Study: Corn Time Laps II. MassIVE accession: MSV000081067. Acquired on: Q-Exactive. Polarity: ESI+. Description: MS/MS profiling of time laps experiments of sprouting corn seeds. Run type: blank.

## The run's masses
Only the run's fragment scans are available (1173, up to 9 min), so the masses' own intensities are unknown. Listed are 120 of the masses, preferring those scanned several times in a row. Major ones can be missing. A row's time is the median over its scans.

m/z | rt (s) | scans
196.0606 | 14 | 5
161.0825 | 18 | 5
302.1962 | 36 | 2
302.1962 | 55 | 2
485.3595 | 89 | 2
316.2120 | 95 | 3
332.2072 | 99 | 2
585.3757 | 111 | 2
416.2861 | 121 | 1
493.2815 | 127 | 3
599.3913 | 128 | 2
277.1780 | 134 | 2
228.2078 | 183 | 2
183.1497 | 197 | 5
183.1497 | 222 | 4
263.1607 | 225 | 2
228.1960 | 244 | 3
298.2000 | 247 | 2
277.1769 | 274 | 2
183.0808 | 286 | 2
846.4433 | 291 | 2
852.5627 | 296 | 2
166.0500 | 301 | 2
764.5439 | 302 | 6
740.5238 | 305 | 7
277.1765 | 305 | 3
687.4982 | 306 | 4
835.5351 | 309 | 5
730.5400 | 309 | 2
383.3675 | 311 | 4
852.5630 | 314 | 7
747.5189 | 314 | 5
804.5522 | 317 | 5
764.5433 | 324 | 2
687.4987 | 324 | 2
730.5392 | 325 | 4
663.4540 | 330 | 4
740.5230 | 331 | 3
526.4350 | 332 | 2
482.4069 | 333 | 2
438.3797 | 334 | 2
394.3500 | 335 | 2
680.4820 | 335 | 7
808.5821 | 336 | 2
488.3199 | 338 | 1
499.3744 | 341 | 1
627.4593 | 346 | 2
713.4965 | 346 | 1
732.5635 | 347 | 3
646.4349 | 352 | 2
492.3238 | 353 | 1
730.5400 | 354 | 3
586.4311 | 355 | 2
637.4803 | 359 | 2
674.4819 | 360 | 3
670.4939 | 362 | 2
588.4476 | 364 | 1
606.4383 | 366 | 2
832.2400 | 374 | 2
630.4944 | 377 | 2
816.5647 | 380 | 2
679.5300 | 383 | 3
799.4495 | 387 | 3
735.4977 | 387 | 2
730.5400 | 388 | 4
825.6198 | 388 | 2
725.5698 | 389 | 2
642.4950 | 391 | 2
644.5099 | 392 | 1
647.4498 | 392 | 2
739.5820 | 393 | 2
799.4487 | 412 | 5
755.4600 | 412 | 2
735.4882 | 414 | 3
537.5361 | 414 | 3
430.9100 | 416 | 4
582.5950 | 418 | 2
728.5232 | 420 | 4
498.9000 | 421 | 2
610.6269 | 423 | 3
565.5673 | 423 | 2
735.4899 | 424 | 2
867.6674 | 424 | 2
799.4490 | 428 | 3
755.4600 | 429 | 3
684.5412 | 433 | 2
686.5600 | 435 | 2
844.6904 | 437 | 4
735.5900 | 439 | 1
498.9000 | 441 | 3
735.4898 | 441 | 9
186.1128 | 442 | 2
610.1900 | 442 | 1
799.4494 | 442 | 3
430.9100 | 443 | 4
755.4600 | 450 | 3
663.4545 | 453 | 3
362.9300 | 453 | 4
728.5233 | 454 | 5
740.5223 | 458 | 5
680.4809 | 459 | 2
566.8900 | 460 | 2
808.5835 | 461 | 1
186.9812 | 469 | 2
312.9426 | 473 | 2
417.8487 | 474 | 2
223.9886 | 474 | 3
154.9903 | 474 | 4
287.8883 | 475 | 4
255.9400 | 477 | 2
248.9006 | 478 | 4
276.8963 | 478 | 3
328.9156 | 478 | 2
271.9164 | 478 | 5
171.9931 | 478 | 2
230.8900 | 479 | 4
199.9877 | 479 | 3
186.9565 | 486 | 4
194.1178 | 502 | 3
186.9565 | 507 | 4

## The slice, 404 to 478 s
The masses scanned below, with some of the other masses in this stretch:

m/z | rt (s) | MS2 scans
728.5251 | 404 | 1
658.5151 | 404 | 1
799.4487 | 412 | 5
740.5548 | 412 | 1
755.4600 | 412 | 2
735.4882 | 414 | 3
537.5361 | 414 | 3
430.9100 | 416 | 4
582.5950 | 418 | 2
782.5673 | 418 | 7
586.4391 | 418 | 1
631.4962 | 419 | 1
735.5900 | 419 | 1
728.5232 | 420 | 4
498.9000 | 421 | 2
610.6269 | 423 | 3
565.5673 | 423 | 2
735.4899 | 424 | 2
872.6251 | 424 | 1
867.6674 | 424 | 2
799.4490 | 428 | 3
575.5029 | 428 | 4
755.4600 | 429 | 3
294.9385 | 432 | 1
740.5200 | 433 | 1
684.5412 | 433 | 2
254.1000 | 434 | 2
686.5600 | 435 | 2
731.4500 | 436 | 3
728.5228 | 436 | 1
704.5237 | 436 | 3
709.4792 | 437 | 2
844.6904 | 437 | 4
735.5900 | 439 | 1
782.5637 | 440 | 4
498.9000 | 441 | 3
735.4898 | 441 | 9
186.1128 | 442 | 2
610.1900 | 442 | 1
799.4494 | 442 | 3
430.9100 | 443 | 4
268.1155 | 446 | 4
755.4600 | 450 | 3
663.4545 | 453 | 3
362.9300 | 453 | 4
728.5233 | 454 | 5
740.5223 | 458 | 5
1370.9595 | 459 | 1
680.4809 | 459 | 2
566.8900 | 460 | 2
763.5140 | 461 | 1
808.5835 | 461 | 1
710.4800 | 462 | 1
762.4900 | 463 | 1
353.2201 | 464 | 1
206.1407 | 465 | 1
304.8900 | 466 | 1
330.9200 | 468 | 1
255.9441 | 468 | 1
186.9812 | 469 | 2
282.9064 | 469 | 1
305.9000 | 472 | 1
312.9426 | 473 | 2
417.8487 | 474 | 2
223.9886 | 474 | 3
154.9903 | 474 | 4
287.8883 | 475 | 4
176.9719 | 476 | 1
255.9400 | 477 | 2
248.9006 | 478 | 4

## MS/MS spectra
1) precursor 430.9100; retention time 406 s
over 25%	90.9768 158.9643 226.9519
Reads as salt cluster ion. Estimated probability 0.80.

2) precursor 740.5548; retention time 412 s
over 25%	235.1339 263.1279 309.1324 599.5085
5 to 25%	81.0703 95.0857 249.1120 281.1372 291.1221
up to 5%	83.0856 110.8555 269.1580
By mass alone: 95.0857 C7H11+, 81.0703 C6H9+. No confident formula. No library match.

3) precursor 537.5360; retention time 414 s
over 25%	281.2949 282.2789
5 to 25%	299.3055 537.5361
Likely N-[2-(hexadecanoylamino)ethyl]hexadecanamide, CCCCCCCCCCCCCCCC(=O)NCCNC(=O)CCCCCCCCCCCCCCC or a close isomer (C34H68N2O2, [M+H]+). Estimated probability 0.73.
Peak formulas, by exact mass:
m/z 281.2949 C18H37N2+
m/z 282.2789 C18H36NO+
m/z 299.3055 C18H39N2O+
m/z 537.5361 C34H69N2O2+ precursor

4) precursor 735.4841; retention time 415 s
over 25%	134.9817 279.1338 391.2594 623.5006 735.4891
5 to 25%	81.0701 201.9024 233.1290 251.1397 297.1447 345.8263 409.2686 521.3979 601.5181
By mass alone: 81.0701 C6H9+. No confident formula. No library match.

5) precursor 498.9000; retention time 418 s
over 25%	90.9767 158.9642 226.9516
Reads as salt cluster ion. Estimated probability 0.96.

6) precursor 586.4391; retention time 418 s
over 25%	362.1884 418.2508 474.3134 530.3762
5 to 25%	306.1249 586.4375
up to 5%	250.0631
C36H61NO3P+; most likely C36H60NO3P as [M+H]+. No structure assigned. Estimated probability 0.82.
Peak formulas, by exact mass:
m/z 250.0631 C12H13NO3P+
m/z 306.1249 C16H21NO3P+
m/z 362.1884 C20H29NO3P+
m/z 418.2508 C24H37NO3P+
m/z 474.3134 C28H45NO3P+
m/z 530.3762 C32H53NO3P+ loss of C4H8
m/z 586.4375 C36H61NO3P+ precursor
Possible structures for C36H60NO3P [M+H]+ (probability):
CCCCN(CCCC)P(=O)(Oc1ccc(C(C)(C)C)cc1C(C)(C)C)Oc1ccc(C(C)(C)C)cc1C(C)(C)C (in silico): 11%
CC(C)(C)c1cc(C(C)(C)C)c(OP(N)(=O)Oc2c(C(C)(C)C)cc(C(C)(C)C)cc2C(C)(C)C)c(C(C)(C)C)c1 (in silico): 3%
none of these: 86%

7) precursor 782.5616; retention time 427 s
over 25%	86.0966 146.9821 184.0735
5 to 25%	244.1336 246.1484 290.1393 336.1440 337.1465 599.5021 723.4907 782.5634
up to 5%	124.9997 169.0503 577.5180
Tentatively the lipid PC 36:5 (C44H78NO8P, [M+H]+). The selected precursor is its M+2 isotope peak. Estimated probability 0.52.

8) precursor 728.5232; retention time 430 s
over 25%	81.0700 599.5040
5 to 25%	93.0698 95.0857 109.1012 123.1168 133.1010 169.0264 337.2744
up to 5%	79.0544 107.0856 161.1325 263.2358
Likely CCCCCC=CCC=CCCCCCCCC(=O)OCC(COP(=O)(O)OC)OC(=O)CCCCCCCC=CCC=CCCCCC or a close isomer (C40H71O8P, [M+NH4]+). Estimated probability 0.74.
Peak formulas, by exact mass:
m/z 81.0700 C6H9+
m/z 93.0698 C7H9+
m/z 95.0857 C7H11+
m/z 109.1012 C8H13+
m/z 123.1168 C9H15+
m/z 133.1010 C10H13+
m/z 169.0264 C4H10O5P+
m/z 337.2744 C21H37O3+
m/z 599.5040 C39H67O4+

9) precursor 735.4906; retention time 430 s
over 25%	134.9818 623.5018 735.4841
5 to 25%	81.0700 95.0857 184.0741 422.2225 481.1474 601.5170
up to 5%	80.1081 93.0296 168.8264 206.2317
By mass alone: 95.0857 C7H11+, 81.0700 C6H9+. No confident formula. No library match.

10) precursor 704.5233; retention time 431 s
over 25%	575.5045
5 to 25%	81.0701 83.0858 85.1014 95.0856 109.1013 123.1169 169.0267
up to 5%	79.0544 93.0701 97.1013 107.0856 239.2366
Composition C38H75NO8P+; not identified further. Estimated probability 1.00.
Peak formulas, by exact mass:
m/z 81.0701 C6H9+
m/z 83.0858 C6H11+
m/z 85.1014 C6H13+
m/z 95.0856 C7H11+
m/z 109.1013 C8H13+
m/z 123.1169 C9H15+
m/z 169.0267 C4H10O5P+
m/z 575.5045 C37H67O4+

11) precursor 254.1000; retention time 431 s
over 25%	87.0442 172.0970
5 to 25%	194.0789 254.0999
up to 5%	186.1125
Tentatively 2-[acetyl(2-acetyloxyethyl)amino]ethyl acetate, CC(=O)OCCN(CCOC(C)=O)C(C)=O (C10H17NO5, [M+Na]+). Estimated probability 0.65. Class: Carboxylic acids and derivatives.
Peak formulas, by exact mass:
m/z 87.0442 C4H7O2+
m/z 172.0970 C8H14NO3+ loss of C2H3NaO2
m/z 194.0789 C8H13NNaO3+ loss of C2H4O2
m/z 254.0999 C10H17NNaO5+ precursor
Possible structures for C10H17NO5 [M+Na]+ (probability):
2-[acetyl(2-acetyloxyethyl)amino]ethyl acetate, CC(=O)OCCN(CCOC(C)=O)C(C)=O: 65%
none of these: 35%

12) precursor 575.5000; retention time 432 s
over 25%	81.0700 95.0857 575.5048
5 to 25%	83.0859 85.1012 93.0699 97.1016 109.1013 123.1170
By mass alone: 123.1170 C9H15+, 109.1013 C8H13+, 97.1016 C7H13+, 95.0857 C7H11+, 93.0699 C7H9+, 85.1012 C6H13+, 83.0859 C6H11+, 81.0700 C6H9+. No confident formula. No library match.

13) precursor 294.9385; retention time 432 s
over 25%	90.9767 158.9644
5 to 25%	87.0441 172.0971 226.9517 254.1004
Reads as salt cluster ion. Estimated probability 0.80.

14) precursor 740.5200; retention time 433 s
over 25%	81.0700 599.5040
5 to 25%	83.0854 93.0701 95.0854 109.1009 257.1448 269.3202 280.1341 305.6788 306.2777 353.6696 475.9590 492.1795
Lipid: PE 36:4 (C41H74NO8P, [M+H]+).
Peak formulas, by exact mass:
m/z 81.0700 C6H9+
m/z 83.0854 C6H11+
m/z 93.0701 C7H9+
m/z 95.0854 C7H11+
m/z 109.1009 C8H13+
m/z 269.3202 C19H41+
m/z 280.1341 C18H18NO2+
m/z 599.5040 C39H67O4+

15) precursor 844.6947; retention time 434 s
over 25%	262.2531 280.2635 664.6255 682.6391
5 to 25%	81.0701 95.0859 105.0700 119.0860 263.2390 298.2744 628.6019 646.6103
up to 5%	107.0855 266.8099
Neutral losses: C6H10O5 to 682.6391. By mass alone: 119.0860 C9H11+, 105.0700 C8H9+, 95.0859 C7H11+, 81.0701 C6H9+. No confident formula. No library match.

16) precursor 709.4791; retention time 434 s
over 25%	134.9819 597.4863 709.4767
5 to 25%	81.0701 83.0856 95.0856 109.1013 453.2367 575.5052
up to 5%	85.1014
C38H71NaO8P+; most likely C38H71O8P as [M+Na]+. No structure assigned. Estimated probability 0.99.
Peak formulas, by exact mass:
m/z 81.0701 C6H9+
m/z 83.0856 C6H11+
m/z 95.0856 C7H11+
m/z 109.1013 C8H13+
m/z 134.9819 CH5NaO4P+
m/z 453.2367 C22H39NaO6P+
m/z 575.5052 C37H67O4+
m/z 709.4767 C38H71NaO8P+ precursor

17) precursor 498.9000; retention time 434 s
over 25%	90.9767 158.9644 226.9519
Reads as salt cluster ion. Estimated probability 0.96.

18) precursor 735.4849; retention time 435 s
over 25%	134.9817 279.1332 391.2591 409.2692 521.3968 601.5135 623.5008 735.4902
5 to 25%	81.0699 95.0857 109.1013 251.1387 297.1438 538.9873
Ion formula probably C40H71NaO8P+. The selected precursor is its M+2 isotope peak. Estimated probability 0.55.

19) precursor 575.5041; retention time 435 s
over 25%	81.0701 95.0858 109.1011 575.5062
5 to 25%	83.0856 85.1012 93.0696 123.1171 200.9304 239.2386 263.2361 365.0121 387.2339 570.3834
Ion formula probably C37H67O4+. The call may need more than this one scan. Estimated probability 0.76.
Peak formulas, by exact mass:
m/z 81.0701 C6H9+
m/z 83.0856 C6H11+
m/z 85.1012 C6H13+
m/z 93.0696 C7H9+
m/z 95.0858 C7H11+
m/z 109.1011 C8H13+
m/z 123.1171 C9H15+
m/z 263.2361 C18H31O+
m/z 575.5062 C37H67O4+ precursor

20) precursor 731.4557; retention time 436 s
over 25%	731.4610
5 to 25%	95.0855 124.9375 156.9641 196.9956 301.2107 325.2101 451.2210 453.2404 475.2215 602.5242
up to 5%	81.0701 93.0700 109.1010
By mass alone: 109.1010 C8H13+, 95.0855 C7H11+, 93.0700 C7H9+, 81.0701 C6H9+. No confident formula. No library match.

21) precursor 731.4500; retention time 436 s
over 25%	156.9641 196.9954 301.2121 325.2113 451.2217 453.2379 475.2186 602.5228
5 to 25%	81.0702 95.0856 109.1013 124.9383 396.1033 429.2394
By mass alone: 109.1013 C8H13+, 95.0856 C7H11+, 81.0702 C6H9+. No confident formula. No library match.

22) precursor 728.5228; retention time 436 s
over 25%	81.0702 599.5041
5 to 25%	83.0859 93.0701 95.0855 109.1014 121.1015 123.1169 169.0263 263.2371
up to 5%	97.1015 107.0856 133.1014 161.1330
Likely CCCCCC=CCC=CCCCCCCCC(=O)OCC(COP(=O)(O)OC)OC(=O)CCCCCCCC=CCC=CCCCCC or a close isomer (C40H71O8P, [M+NH4]+). Estimated probability 0.74.
Peak formulas, by exact mass:
m/z 81.0702 C6H9+
m/z 83.0859 C6H11+
m/z 93.0701 C7H9+
m/z 95.0855 C7H11+
m/z 109.1014 C8H13+
m/z 121.1015 C9H13+
m/z 123.1169 C9H15+
m/z 169.0263 C4H10O5P+
m/z 263.2371 C18H31O+
m/z 599.5041 C39H67O4+

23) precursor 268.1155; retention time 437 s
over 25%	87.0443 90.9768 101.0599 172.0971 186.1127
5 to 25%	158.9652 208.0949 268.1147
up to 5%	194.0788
C11H19NNaO5+; most likely C11H19NO5 as [M+Na]+. No structure assigned. This ion alone may not settle the call. Estimated probability 0.79.
Peak formulas, by exact mass:
m/z 87.0443 C4H7O2+
m/z 101.0599 C5H9O2+
m/z 172.0971 C8H14NO3+ loss of C3H5NaO2
m/z 186.1127 C9H16NO3+ loss of C2H3NaO2
m/z 194.0788 C8H13NNaO3+ loss of C3H6O2
m/z 208.0949 C9H15NNaO3+ loss of C2H4O2
m/z 268.1147 C11H19NNaO5+ precursor

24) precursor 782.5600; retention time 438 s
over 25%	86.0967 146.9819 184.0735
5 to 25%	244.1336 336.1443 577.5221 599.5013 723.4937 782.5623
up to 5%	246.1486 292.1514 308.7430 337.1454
Likely the lipid PC 36:5 (C44H78NO8P, [M+H]+). The selected precursor is its M+2 isotope peak. Estimated probability 0.71.

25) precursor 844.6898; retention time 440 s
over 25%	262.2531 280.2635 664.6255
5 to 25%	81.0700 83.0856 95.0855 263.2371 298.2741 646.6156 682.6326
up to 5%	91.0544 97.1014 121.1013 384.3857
C48H94NO10+; most likely C48H93NO10 as [M+H]+. No structure assigned. Estimated probability 0.98.
Peak formulas, by exact mass:
m/z 81.0700 C6H9+
m/z 83.0856 C6H11+
m/z 95.0855 C7H11+
m/z 97.1014 C7H13+
m/z 121.1013 C9H13+
m/z 262.2531 C18H32N+
m/z 263.2371 C18H31O+
m/z 280.2635 C18H34NO+
m/z 298.2741 C18H36NO2+
m/z 646.6156 C42H80NO3+
m/z 664.6255 C42H82NO4+
m/z 682.6326 C42H84NO5+

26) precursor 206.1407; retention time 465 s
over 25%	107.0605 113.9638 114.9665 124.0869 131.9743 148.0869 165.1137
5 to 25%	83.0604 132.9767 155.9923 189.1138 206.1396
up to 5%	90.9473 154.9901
Composition C10H16N5+; not identified further. This ion alone may not settle the call. Some main peaks are unassigned, so the spectrum may be mixed.

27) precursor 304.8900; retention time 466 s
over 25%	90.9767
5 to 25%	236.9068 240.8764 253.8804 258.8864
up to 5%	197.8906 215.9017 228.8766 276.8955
Reads as inorganic or metal-containing ion. Estimated probability 0.80.

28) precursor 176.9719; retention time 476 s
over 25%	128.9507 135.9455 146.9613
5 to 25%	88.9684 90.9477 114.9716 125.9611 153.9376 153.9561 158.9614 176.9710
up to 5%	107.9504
Reads as inorganic or metal-containing ion. Estimated probability 0.80.

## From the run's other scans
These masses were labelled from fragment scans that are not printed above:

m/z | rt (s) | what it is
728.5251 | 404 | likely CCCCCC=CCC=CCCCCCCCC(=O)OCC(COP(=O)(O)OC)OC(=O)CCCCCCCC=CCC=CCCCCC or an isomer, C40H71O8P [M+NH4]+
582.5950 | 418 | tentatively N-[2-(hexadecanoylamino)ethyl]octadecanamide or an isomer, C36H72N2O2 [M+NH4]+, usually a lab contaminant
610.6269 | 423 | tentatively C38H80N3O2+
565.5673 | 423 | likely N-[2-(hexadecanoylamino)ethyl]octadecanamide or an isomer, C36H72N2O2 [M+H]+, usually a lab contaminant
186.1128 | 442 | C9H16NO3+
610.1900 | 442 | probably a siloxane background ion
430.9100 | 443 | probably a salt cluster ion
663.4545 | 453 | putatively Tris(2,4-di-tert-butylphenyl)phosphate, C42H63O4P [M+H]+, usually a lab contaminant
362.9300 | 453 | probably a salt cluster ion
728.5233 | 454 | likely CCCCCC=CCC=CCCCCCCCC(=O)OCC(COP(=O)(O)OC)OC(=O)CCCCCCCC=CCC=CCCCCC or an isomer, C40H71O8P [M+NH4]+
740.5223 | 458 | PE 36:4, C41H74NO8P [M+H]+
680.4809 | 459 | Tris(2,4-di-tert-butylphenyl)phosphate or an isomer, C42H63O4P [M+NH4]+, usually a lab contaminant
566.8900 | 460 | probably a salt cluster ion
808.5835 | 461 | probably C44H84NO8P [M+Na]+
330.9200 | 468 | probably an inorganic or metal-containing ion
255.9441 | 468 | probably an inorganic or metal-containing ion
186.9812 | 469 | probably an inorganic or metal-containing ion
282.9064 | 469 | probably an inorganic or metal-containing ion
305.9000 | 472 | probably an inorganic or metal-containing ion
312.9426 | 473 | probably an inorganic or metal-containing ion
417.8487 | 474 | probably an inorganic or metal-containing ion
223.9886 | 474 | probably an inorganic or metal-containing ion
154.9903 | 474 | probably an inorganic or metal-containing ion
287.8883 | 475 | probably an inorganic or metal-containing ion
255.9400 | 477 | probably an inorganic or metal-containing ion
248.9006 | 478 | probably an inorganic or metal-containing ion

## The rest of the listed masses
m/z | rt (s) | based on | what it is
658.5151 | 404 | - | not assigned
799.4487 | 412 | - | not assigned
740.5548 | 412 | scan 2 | not assigned
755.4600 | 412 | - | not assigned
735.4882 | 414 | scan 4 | not assigned
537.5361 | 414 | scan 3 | likely N-[2-(hexadecanoylamino)ethyl]hexadecanamide or an isomer, C34H68N2O2 [M+H]+, usually a lab contaminant
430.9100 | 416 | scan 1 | probably a salt cluster ion
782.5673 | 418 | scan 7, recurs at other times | perhaps an isotope peak of C44H79NO8P+ (perhaps background, or a peak's tail)
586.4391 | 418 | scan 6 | probably C36H60NO3P [M+H]+
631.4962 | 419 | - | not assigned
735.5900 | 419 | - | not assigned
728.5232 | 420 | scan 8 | likely CCCCCC=CCC=CCCCCCCCC(=O)OCC(COP(=O)(O)OC)OC(=O)CCCCCCCC=CCC=CCCCCC or an isomer, C40H71O8P [M+NH4]+
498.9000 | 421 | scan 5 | probably a salt cluster ion
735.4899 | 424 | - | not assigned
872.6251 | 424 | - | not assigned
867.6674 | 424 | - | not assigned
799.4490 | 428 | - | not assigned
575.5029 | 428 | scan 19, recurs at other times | tentatively C37H67O4+ (perhaps background, or a peak's tail)
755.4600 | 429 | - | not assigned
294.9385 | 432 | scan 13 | probably a salt cluster ion
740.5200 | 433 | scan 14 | PE 36:4, C41H74NO8P [M+H]+
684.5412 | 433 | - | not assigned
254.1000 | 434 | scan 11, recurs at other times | tentatively 2-[acetyl(2-acetyloxyethyl)amino]ethyl acetate, C10H17NO5 [M+Na]+, usually a lab contaminant (perhaps background, or a peak's tail)
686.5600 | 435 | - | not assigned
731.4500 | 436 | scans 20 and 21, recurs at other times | not assigned (perhaps background, or a peak's tail)
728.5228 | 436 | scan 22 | likely CCCCCC=CCC=CCCCCCCCC(=O)OCC(COP(=O)(O)OC)OC(=O)CCCCCCCC=CCC=CCCCCC or an isomer, C40H71O8P [M+NH4]+
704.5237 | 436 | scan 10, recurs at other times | C38H75NO8P+ (perhaps background, or a peak's tail)
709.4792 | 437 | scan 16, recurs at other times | probably C38H71O8P [M+Na]+ (perhaps background, or a peak's tail)
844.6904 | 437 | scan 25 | probably C48H93NO10 [M+H]+
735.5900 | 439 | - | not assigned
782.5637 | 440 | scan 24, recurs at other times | perhaps an isotope peak of C44H79NO8P+ (perhaps background, or a peak's tail)
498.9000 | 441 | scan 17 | probably a salt cluster ion
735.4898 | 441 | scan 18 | perhaps an isotope peak of C40H71NaO8P+
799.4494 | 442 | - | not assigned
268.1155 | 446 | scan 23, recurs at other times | probably C11H19NO5 [M+Na]+ (perhaps background, or a peak's tail)
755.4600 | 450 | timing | probably [M+2Na-H]+ of the molecule that gives 728.5233 (C40H71O8P)
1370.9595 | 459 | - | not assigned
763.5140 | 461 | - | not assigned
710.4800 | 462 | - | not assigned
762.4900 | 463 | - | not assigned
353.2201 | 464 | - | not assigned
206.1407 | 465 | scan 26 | probably C10H16N5+ (the spectrum may be mixed)
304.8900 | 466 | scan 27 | probably an inorganic or metal-containing ion
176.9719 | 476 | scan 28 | probably an inorganic or metal-containing ion

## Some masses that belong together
- At 454 s, 2 masses probably come from one molecule, likely CCCCCC=CCC=CCCCCCCCC(=O)OCC(COP(=O)(O)OC)OC(=O)CCCCCCCC=CCC=CCCCCC or an isomer (C40H71O8P): 728.5233 [M+NH4]+ and 755.4600 [M+2Na-H]+.